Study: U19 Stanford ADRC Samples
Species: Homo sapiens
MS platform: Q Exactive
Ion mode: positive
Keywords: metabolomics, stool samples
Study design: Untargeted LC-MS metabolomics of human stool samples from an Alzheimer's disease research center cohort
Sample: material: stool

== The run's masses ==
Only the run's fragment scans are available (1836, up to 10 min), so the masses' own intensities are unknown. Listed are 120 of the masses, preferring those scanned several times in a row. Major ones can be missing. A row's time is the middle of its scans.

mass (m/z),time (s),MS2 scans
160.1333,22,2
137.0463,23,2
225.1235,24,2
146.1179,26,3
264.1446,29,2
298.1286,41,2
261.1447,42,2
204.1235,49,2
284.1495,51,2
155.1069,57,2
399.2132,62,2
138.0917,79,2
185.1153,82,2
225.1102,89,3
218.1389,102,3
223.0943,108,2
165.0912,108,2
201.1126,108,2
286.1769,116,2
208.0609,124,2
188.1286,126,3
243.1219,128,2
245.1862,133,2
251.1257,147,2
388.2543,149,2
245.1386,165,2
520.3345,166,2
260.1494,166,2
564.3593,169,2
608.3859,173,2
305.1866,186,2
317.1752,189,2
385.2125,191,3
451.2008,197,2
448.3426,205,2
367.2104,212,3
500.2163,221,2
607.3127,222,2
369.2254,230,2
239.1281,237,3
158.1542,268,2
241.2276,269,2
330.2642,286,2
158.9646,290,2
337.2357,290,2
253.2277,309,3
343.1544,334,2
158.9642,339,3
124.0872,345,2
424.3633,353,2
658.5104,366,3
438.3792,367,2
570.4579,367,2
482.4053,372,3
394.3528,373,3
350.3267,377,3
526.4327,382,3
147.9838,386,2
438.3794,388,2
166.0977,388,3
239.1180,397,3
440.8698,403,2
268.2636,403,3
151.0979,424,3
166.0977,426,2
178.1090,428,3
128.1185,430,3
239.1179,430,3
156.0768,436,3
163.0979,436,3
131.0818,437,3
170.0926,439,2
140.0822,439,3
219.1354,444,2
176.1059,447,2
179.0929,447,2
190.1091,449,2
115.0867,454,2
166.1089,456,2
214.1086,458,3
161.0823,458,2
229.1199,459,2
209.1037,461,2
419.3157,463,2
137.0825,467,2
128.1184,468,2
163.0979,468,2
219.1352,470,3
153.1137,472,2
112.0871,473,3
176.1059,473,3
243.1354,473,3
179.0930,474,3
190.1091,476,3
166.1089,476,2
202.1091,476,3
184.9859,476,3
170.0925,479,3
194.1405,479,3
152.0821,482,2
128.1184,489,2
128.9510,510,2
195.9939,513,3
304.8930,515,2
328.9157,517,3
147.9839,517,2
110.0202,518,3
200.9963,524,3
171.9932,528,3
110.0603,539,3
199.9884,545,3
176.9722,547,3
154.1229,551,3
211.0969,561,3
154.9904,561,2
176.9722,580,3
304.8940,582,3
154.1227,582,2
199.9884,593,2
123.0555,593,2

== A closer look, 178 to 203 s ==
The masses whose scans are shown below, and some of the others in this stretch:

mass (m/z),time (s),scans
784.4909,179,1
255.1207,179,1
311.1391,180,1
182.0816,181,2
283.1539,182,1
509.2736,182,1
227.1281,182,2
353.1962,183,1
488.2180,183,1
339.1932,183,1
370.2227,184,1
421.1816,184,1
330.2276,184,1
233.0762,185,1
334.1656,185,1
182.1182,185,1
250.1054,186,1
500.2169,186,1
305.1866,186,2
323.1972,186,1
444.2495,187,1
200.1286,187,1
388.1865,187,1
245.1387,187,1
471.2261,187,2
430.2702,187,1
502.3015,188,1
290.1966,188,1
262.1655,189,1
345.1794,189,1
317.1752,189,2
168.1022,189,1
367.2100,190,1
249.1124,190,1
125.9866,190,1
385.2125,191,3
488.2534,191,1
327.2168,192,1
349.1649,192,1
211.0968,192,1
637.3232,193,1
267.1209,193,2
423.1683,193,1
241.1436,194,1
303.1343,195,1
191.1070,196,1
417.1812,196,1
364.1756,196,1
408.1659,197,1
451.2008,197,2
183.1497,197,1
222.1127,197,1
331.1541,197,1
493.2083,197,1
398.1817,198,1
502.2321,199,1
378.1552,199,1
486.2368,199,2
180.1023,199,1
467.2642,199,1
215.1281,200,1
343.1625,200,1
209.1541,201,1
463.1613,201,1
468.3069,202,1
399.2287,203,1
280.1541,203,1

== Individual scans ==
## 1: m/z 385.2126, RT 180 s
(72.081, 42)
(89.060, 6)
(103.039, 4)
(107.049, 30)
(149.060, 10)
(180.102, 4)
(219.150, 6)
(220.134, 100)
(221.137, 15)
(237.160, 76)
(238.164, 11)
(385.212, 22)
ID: Ion formula C22H29N2O4+; adduct and structure open. Confidence 0.98.
Peaks:
  m/z 72.081 C4H10N+
  m/z 103.039 C4H7O3+
  m/z 107.049 C7H7O+
  m/z 149.060 C9H9O2+
  m/z 180.102 C10H14NO2+
  m/z 219.150 C13H19N2O+
  m/z 220.134 C13H18NO2+
  m/z 237.160 C13H21N2O2+
  m/z 385.212 C22H29N2O4+ (precursor)

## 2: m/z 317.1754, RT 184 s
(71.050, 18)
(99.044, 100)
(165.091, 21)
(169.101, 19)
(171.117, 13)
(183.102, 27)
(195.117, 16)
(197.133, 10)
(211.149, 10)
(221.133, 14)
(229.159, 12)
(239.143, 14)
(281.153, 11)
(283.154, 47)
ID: Ion formula C19H25O4+; adduct and structure open. Confidence 0.98.
Peaks:
  m/z 71.050 C4H7O+
  m/z 99.044 C5H7O2+
  m/z 165.091 C10H13O2+
  m/z 169.101 C13H13+
  m/z 171.117 C13H15+
  m/z 183.102 C10H15O3+
  m/z 195.117 C15H15+
  m/z 197.133 C15H17+
  m/z 211.149 C16H19+
  m/z 221.133 C17H17+
  m/z 229.159 C16H21O+
  m/z 239.143 C17H19O+
  m/z 281.153 C19H21O2+

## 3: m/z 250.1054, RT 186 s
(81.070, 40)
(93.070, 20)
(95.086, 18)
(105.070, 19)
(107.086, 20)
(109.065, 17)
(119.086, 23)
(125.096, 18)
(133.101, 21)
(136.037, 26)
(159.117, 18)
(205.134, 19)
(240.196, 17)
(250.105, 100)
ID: Ion C11H17NNaO4+, likely [M+Na]+ of C11H17NO4; structure open. Confidence 0.90. Class: Carboxylic acids and derivatives. This ion alone may not settle the call.
Peaks:
  m/z 81.070 C6H9+
  m/z 93.070 C7H9+
  m/z 95.086 C7H11+
  m/z 105.070 C8H9+
  m/z 107.086 C8H11+
  m/z 109.065 C7H9O+
  m/z 119.086 C9H11+
  m/z 125.096 C8H13O+
  m/z 133.101 C10H13+
  m/z 136.037 C5H7NNaO2+
  m/z 250.105 C11H17NNaO4+ (precursor)

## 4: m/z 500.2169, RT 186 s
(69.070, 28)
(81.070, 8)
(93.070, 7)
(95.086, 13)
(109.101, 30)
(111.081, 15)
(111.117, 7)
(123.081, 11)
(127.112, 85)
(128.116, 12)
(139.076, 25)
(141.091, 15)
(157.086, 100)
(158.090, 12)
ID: Fragments with one fitting formula: 157.086 C8H13O3+, 141.091 C8H13O2+, 127.112 C8H15O+, 123.081 C8H11O+, 111.117 C8H15+, 111.081 C7H11O+, 109.101 C8H13+, 95.086 C7H11+, 93.070 C7H9+, 81.070 C6H9+, 69.070 C5H9+.

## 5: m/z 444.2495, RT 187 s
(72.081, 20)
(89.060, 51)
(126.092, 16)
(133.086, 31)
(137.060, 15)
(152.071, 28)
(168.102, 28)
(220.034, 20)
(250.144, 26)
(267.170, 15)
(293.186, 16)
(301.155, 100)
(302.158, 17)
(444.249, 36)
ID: Ion formula C24H34N3O5+; adduct and structure open. Confidence 0.93.
Peaks:
  m/z 72.081 C4H10N+
  m/z 126.092 C7H12NO+
  m/z 137.060 C8H9O2+
  m/z 152.071 C8H10NO2+
  m/z 168.102 C9H14NO2+
  m/z 250.144 C14H20NO3+
  m/z 267.170 C14H23N2O3+
  m/z 293.186 C16H25N2O3+
  m/z 301.155 C17H21N2O3+
  m/z 444.249 C24H34N3O5+ (precursor)

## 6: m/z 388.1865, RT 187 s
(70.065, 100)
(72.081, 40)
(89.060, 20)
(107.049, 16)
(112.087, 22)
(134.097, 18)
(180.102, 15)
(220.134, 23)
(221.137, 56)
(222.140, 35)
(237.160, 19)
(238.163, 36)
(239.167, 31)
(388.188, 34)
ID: Fragments with one fitting formula: 134.097 C9H12N+, 112.087 C5H10N3+, 107.049 C7H7O+, 89.060 C4H9O2+, 72.081 C4H10N+, 70.065 C4H8N+. Ranked ion formulas (unconfirmed): C20H26N3O5+, score 0.28.

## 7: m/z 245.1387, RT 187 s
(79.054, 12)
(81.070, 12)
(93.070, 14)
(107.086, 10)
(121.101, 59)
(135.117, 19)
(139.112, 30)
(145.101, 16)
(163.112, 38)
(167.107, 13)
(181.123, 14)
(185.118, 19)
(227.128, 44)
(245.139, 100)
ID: Ion formula C12H21O5+; adduct and structure open. Confidence 0.99.
Peaks:
  m/z 79.054 C6H7+
  m/z 81.070 C6H9+
  m/z 93.070 C7H9+
  m/z 107.086 C8H11+
  m/z 121.101 C9H13+
  m/z 135.117 C10H15+
  m/z 139.112 C9H15O+
  m/z 145.101 C11H13+
  m/z 163.112 C11H15O+
  m/z 167.107 C10H15O2+
  m/z 181.123 C11H17O2+
  m/z 185.118 C10H17O3+
  m/z 227.128 C12H19O4+
  m/z 245.139 C12H21O5+ (precursor)

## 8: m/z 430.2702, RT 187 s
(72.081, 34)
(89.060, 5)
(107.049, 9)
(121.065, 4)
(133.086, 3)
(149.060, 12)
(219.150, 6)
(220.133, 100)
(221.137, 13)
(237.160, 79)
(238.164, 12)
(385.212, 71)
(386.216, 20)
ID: Neutral losses: C2H7N to 385.212. Fragments with one fitting formula: 107.049 C7H7O+, 72.081 C4H10N+. Ranked ion formulas (unconfirmed): C24H36N3O4+, score 0.39.

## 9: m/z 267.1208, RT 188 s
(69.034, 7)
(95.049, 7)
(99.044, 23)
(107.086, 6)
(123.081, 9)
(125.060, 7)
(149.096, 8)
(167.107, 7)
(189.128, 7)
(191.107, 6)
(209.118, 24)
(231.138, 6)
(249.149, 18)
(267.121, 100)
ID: Ion C12H20NaO5+, likely [M+Na]+ of C12H20O5; structure open. Confidence 0.85.
Peaks:
  m/z 69.034 C4H5O+
  m/z 95.049 C6H7O+
  m/z 99.044 C5H7O2+
  m/z 107.086 C8H11+
  m/z 123.081 C8H11O+
  m/z 125.060 C7H9O2+
  m/z 149.096 C10H13O+
  m/z 167.107 C10H15O2+
  m/z 191.107 C12H15O2+
  m/z 209.118 C12H17O3+
  m/z 267.121 C12H20NaO5+ (precursor)

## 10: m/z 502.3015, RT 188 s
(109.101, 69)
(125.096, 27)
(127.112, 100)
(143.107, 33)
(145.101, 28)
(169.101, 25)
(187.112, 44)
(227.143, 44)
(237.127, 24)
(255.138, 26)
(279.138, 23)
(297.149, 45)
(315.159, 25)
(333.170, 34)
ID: Ion C25H44NO9+, likely [M+NH4]+ of C25H40O9; structure open. Confidence 0.88.
Peaks:
  m/z 109.101 C8H13+
  m/z 125.096 C8H13O+
  m/z 127.112 C8H15O+
  m/z 143.107 C8H15O2+
  m/z 145.101 C11H13+
  m/z 169.101 C13H13+
  m/z 187.112 C13H15O+
  m/z 227.143 C16H19O+
  m/z 237.127 C17H17O+
  m/z 255.138 C17H19O2+

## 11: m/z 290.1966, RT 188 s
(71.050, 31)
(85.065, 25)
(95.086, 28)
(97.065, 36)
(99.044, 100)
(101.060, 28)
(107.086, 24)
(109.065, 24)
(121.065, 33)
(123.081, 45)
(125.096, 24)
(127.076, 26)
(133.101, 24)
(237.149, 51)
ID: Ion C14H28NO5+, likely [M+NH4]+ of C14H24O5; structure open. Confidence 0.84.
Peaks:
  m/z 71.050 C4H7O+
  m/z 85.065 C5H9O+
  m/z 95.086 C7H11+
  m/z 97.065 C6H9O+
  m/z 99.044 C5H7O2+
  m/z 101.060 C5H9O2+
  m/z 107.086 C8H11+
  m/z 109.065 C7H9O+
  m/z 121.065 C8H9O+
  m/z 123.081 C8H11O+
  m/z 125.096 C8H13O+
  m/z 127.076 C7H11O2+
  m/z 133.101 C10H13+
  m/z 237.149 C14H21O3+

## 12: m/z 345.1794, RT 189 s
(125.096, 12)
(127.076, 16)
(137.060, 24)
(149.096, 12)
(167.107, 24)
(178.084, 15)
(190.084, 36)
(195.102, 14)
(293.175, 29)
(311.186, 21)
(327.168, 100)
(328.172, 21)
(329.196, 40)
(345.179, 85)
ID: Neutral losses: H2O to 327.168. Fragments with one fitting formula: 149.096 C10H13O+, 127.076 C7H11O2+, 125.096 C8H13O+.

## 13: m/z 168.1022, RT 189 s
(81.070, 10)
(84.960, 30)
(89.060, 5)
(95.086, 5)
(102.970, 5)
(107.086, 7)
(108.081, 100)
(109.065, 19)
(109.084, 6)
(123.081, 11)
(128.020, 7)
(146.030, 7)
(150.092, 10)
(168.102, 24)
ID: Ion C9H14NO2+, likely [M+H]+ of C9H13NO2; structure open. Confidence 0.89.
Peaks:
  m/z 81.070 C6H9+
  m/z 95.086 C7H11+
  m/z 107.086 C8H11+
  m/z 108.081 C7H10N+
  m/z 109.065 C7H9O+
  m/z 123.081 C8H11O+
  m/z 150.092 C9H12NO+
  m/z 168.102 C9H14NO2+ (precursor)

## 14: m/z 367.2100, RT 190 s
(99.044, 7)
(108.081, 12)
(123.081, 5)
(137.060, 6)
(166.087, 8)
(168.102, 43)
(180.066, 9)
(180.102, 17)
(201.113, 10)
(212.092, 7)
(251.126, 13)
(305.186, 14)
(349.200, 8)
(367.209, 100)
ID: Ion formula probably C18H32NaO6+.

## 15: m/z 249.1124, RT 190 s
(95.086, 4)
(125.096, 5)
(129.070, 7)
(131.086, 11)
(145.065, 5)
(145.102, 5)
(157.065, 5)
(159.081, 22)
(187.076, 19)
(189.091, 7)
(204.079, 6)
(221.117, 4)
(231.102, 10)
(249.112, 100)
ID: Ion formula C14H17O4+; adduct and structure open. Confidence 1.00.
Peaks:
  m/z 95.086 C7H11+
  m/z 125.096 C8H13O+
  m/z 129.070 C10H9+
  m/z 131.086 C10H11+
  m/z 145.065 C10H9O+
  m/z 145.102 C11H13+
  m/z 157.065 C11H9O+
  m/z 159.081 C11H11O+
  m/z 187.076 C12H11O2+
  m/z 189.091 C12H13O2+
  m/z 204.079 C12H12O3+•
  m/z 221.117 C13H17O3+
  m/z 231.102 C14H15O3+
  m/z 249.112 C14H17O4+ (precursor)

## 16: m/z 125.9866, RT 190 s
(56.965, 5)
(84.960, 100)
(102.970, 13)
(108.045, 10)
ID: Probably not a sample metabolite as such: calcium adduct ion, CaC3H4NO2+. Confidence 0.65.

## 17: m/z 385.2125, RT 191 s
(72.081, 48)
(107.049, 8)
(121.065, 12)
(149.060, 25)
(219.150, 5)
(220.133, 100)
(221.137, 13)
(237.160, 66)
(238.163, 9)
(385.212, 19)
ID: Ion formula C22H29N2O4+; adduct and structure open. Confidence 0.98.
Peaks:
  m/z 72.081 C4H10N+
  m/z 107.049 C7H7O+
  m/z 121.065 C8H9O+
  m/z 149.060 C9H9O2+
  m/z 219.150 C13H19N2O+
  m/z 220.133 C13H18NO2+
  m/z 237.160 C13H21N2O2+
  m/z 385.212 C22H29N2O4+ (precursor)

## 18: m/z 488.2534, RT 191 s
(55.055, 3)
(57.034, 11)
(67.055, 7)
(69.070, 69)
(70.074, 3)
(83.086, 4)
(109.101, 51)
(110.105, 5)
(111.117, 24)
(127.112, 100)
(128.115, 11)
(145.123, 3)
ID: Ion formula probably C20H42NO10S+. This ion alone may not settle the call. Confidence 0.67.
Peaks:
  m/z 57.034 C3H5O+
  m/z 67.055 C5H7+
  m/z 69.070 C5H9+
  m/z 109.101 C8H13+
  m/z 111.117 C8H15+
  m/z 127.112 C8H15O+

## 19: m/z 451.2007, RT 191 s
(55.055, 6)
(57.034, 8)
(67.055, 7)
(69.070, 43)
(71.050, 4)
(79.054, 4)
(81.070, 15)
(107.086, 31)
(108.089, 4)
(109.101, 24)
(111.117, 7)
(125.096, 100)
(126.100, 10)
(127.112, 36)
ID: Fragments with one fitting formula: 127.112 C8H15O+, 125.096 C8H13O+, 111.117 C8H15+, 109.101 C8H13+, 107.086 C8H11+, 81.070 C6H9+, 69.070 C5H9+, 67.055 C5H7+, 57.034 C3H5O+, 55.055 C4H7+. Ranked ion formulas (unconfirmed): C29H27N2O3+, score 0.15.

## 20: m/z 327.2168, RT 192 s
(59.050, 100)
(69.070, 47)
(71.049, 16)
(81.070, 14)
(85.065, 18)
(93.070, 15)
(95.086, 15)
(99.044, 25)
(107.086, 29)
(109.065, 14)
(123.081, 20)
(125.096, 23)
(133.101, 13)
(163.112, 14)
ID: Ion C18H31O5+, likely [M+H]+ of C18H30O5; structure open. Confidence 0.83.
Peaks:
  m/z 59.050 C3H7O+
  m/z 69.070 C5H9+
  m/z 71.049 C4H7O+
  m/z 81.070 C6H9+
  m/z 85.065 C5H9O+
  m/z 93.070 C7H9+
  m/z 95.086 C7H11+
  m/z 99.044 C5H7O2+
  m/z 107.086 C8H11+
  m/z 109.065 C7H9O+
  m/z 123.081 C8H11O+
  m/z 125.096 C8H13O+
  m/z 133.101 C10H13+
  m/z 163.112 C11H15O+

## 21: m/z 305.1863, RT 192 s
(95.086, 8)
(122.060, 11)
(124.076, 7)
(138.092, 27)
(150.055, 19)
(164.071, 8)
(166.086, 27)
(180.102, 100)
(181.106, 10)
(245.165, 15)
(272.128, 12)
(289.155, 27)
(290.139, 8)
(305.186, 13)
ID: Ion C17H25N2O3+, likely [M+H]+ of C17H24N2O3; structure open. Confidence 0.78.
Peaks:
  m/z 95.086 C7H11+
  m/z 122.060 C7H8NO+
  m/z 124.076 C7H10NO+
  m/z 138.092 C8H12NO+
  m/z 150.055 C8H8NO2+
  m/z 164.071 C9H10NO2+
  m/z 166.086 C9H12NO2+
  m/z 180.102 C10H14NO2+
  m/z 245.165 C15H21N2O+
  m/z 289.155 C16H21N2O3+
  m/z 305.186 C17H25N2O3+ (precursor)

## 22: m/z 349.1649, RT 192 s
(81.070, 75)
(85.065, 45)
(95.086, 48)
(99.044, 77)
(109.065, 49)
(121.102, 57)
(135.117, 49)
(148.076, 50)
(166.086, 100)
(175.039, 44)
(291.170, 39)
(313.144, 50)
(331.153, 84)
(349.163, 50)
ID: Neutral losses: 2 H2O to 313.144. Fragments with one fitting formula: 135.117 C10H15+, 121.102 C9H13+, 109.065 C7H9O+, 99.044 C5H7O2+, 95.086 C7H11+, 85.065 C5H9O+, 81.070 C6H9+.

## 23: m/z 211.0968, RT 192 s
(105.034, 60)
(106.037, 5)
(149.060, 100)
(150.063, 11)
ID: Tentatively 2-(2-Hydroxyethoxy)ethyl benzoate, O=C(OCCOCCO)c1ccccc1 or a related isomer (C11H14O4, [M+H]+). Confidence 0.52. Class: Benzene and substituted derivatives.
Chance of each structure for C11H14O4 [M+H]+:
  2-(2-Hydroxyethoxy)ethyl benzoate, O=C(OCCOCCO)c1ccccc1: 0.44
  not listed: 0.56
Peaks:
  m/z 105.034 C7H5O+
  m/z 149.060 C9H9O2+

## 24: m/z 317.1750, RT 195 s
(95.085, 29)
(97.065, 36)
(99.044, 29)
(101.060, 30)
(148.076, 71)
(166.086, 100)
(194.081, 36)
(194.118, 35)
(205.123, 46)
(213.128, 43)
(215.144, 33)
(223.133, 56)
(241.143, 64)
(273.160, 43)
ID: Ion formula probably C19H25O4+. Confidence 0.82.
Peaks:
  m/z 95.085 C7H11+
  m/z 97.065 C6H9O+
  m/z 99.044 C5H7O2+
  m/z 101.060 C5H9O2+
  m/z 205.123 C13H17O2+
  m/z 213.128 C15H17O+
  m/z 215.144 C15H19O+
  m/z 223.133 C13H19O3+
  m/z 241.143 C13H21O4+

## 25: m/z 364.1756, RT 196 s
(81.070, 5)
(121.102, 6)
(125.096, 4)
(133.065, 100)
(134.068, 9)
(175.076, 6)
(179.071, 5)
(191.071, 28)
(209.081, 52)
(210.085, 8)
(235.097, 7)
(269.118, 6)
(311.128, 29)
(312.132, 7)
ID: Ion C19H26NO6+, likely [M+NH4]+ of C19H22O6; structure open. Confidence 0.97.
Peaks:
  m/z 81.070 C6H9+
  m/z 121.102 C9H13+
  m/z 125.096 C8H13O+
  m/z 133.065 C9H9O+
  m/z 175.076 C11H11O2+
  m/z 179.071 C10H11O3+
  m/z 191.071 C11H11O3+
  m/z 209.081 C11H13O4+
  m/z 235.097 C13H15O4+
  m/z 269.118 C17H17O3+
  m/z 311.128 C19H19O4+

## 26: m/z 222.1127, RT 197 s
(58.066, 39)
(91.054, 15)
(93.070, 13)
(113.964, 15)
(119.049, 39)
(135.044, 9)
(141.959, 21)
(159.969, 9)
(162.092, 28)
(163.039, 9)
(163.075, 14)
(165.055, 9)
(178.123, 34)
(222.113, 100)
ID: Ion formula C12H16NO3+; adduct and structure open. Confidence 1.00.
Peaks:
  m/z 58.066 C3H8N+
  m/z 91.054 C7H7+
  m/z 93.070 C7H9+
  m/z 119.049 C8H7O+
  m/z 135.044 C8H7O2+
  m/z 162.092 C10H12NO+
  m/z 163.039 C9H7O3+
  m/z 163.075 C10H11O2+
  m/z 165.055 C9H9O3+
  m/z 178.123 C11H16NO+
  m/z 222.113 C12H16NO3+ (precursor)

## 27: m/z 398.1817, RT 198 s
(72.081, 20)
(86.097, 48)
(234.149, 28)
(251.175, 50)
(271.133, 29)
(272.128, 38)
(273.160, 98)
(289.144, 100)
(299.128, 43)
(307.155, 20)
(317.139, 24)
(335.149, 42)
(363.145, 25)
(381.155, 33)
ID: Ion formula C19H28NO8+; adduct and structure open. Confidence 0.97.
Peaks:
  m/z 234.149 C14H20NO2+
  m/z 271.133 C17H19O3+
  m/z 272.128 C16H18NO3+
  m/z 289.144 C17H21O4+
  m/z 299.128 C18H19O4+
  m/z 307.155 C17H23O5+
  m/z 317.139 C18H21O5+
  m/z 335.149 C18H23O6+
  m/z 363.145 C19H23O7+
  m/z 381.155 C19H25O8+

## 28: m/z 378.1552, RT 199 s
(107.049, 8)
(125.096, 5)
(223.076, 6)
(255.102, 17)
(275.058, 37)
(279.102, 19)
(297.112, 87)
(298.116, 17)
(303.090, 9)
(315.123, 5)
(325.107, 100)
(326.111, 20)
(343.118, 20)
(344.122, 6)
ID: Ion C19H24NO7+, likely [M+NH4]+ of C19H20O7; structure open. Confidence 0.98.
Peaks:
  m/z 107.049 C7H7O+
  m/z 125.096 C8H13O+
  m/z 255.102 C16H15O3+
  m/z 279.102 C18H15O3+
  m/z 297.112 C18H17O4+
  m/z 315.123 C18H19O5+
  m/z 325.107 C19H17O5+
  m/z 343.118 C19H19O6+

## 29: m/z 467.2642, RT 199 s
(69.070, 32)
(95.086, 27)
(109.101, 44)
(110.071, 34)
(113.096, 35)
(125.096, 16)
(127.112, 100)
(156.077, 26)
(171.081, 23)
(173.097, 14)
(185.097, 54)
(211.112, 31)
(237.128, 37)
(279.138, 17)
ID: Ion C25H39O8+, likely [M+H]+ of C25H38O8; structure open. This scan alone may not settle the call. Confidence 0.84.
Peaks:
  m/z 69.070 C5H9+
  m/z 95.086 C7H11+
  m/z 109.101 C8H13+
  m/z 113.096 C7H13O+
  m/z 125.096 C8H13O+
  m/z 127.112 C8H15O+
  m/z 171.081 C12H11O+
  m/z 173.097 C12H13O+
  m/z 185.097 C13H13O+
  m/z 211.112 C15H15O+
  m/z 237.128 C17H17O+

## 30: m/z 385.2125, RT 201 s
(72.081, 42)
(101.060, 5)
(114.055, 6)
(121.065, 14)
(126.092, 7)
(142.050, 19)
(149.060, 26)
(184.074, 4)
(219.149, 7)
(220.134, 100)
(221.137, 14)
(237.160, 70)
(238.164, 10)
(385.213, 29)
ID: Ion formula C22H29N2O4+; adduct and structure open. Confidence 0.99.
Peaks:
  m/z 72.081 C4H10N+
  m/z 101.060 C5H9O2+
  m/z 114.055 C5H8NO2+
  m/z 121.065 C8H9O+
  m/z 126.092 C7H12NO+
  m/z 142.050 C6H8NO3+
  m/z 149.060 C9H9O2+
  m/z 219.149 C13H19N2O+
  m/z 220.134 C13H18NO2+
  m/z 237.160 C13H21N2O2+
  m/z 385.213 C22H29N2O4+ (precursor)

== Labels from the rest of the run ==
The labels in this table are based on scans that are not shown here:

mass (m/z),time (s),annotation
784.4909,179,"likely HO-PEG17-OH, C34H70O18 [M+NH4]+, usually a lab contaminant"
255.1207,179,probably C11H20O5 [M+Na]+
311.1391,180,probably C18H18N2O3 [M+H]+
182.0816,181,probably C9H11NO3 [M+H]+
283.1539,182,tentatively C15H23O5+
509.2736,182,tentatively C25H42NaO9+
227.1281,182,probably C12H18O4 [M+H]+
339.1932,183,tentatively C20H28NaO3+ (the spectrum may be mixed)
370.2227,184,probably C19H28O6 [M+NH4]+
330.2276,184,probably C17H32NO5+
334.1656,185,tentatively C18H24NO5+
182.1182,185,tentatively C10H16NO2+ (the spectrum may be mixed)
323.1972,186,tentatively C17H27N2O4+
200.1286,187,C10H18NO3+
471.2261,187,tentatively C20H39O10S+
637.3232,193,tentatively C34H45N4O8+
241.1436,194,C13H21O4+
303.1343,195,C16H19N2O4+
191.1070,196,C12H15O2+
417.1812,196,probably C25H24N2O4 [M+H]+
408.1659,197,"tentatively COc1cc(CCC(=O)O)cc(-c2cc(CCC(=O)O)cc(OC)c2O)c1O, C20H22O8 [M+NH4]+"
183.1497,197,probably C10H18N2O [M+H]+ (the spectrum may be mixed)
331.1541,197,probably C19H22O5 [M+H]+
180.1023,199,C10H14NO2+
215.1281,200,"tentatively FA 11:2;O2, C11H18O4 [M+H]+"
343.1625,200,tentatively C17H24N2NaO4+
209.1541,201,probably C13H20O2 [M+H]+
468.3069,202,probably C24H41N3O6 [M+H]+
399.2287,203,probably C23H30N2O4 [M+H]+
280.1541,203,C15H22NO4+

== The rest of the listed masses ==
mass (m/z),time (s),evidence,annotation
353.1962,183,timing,probably [M+H]+ of the molecule that gives 370.2227 (C19H28O6)
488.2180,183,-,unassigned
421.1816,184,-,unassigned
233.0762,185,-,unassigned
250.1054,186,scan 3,probably C11H17NO4 [M+Na]+
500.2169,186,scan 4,unassigned
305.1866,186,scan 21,probably C17H24N2O3 [M+H]+
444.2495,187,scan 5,C24H34N3O5+
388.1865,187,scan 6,unassigned
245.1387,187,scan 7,C12H21O5+
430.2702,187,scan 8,unassigned
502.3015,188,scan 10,probably C25H40O9 [M+NH4]+
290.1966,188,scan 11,probably C14H24O5 [M+NH4]+
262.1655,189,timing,probably [M+NH4]+ of the molecule that gives 267.1209 (C12H20O5)
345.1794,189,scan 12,unassigned
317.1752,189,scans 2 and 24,C19H25O4+
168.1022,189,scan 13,probably C9H13NO2 [M+H]+
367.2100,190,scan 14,tentatively C18H32NaO6+
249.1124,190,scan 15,C14H17O4+
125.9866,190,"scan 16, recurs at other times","probably a calcium adduct ion (perhaps background, or a peak's tail)"
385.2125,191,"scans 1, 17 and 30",C22H29N2O4+
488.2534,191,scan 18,tentatively C20H42NO10S+
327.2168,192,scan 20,probably C18H30O5 [M+H]+
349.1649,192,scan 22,unassigned
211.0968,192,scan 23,"tentatively 2-(2-Hydroxyethoxy)ethyl benzoate or an isomer, C11H14O4 [M+H]+, usually a lab contaminant"
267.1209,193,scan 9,probably C12H20O5 [M+Na]+
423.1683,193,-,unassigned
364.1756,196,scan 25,probably C19H22O6 [M+NH4]+
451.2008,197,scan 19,unassigned
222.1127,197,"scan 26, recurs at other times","C12H16NO3+ (perhaps background, or a peak's tail)"
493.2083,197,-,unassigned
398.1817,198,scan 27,C19H28NO8+
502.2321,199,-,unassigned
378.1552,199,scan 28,probably C19H20O7 [M+NH4]+
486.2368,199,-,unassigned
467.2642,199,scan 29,probably C25H38O8 [M+H]+
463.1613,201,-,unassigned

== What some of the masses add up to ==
- At 184 s, 2 masses probably come from one molecule, C19H28O6: 370.2227 [M+NH4]+ and 353.1962 [M+H]+.
- At 193 s, 2 masses probably come from one molecule, C12H20O5: 267.1209 [M+Na]+ and 262.1655 [M+NH4]+.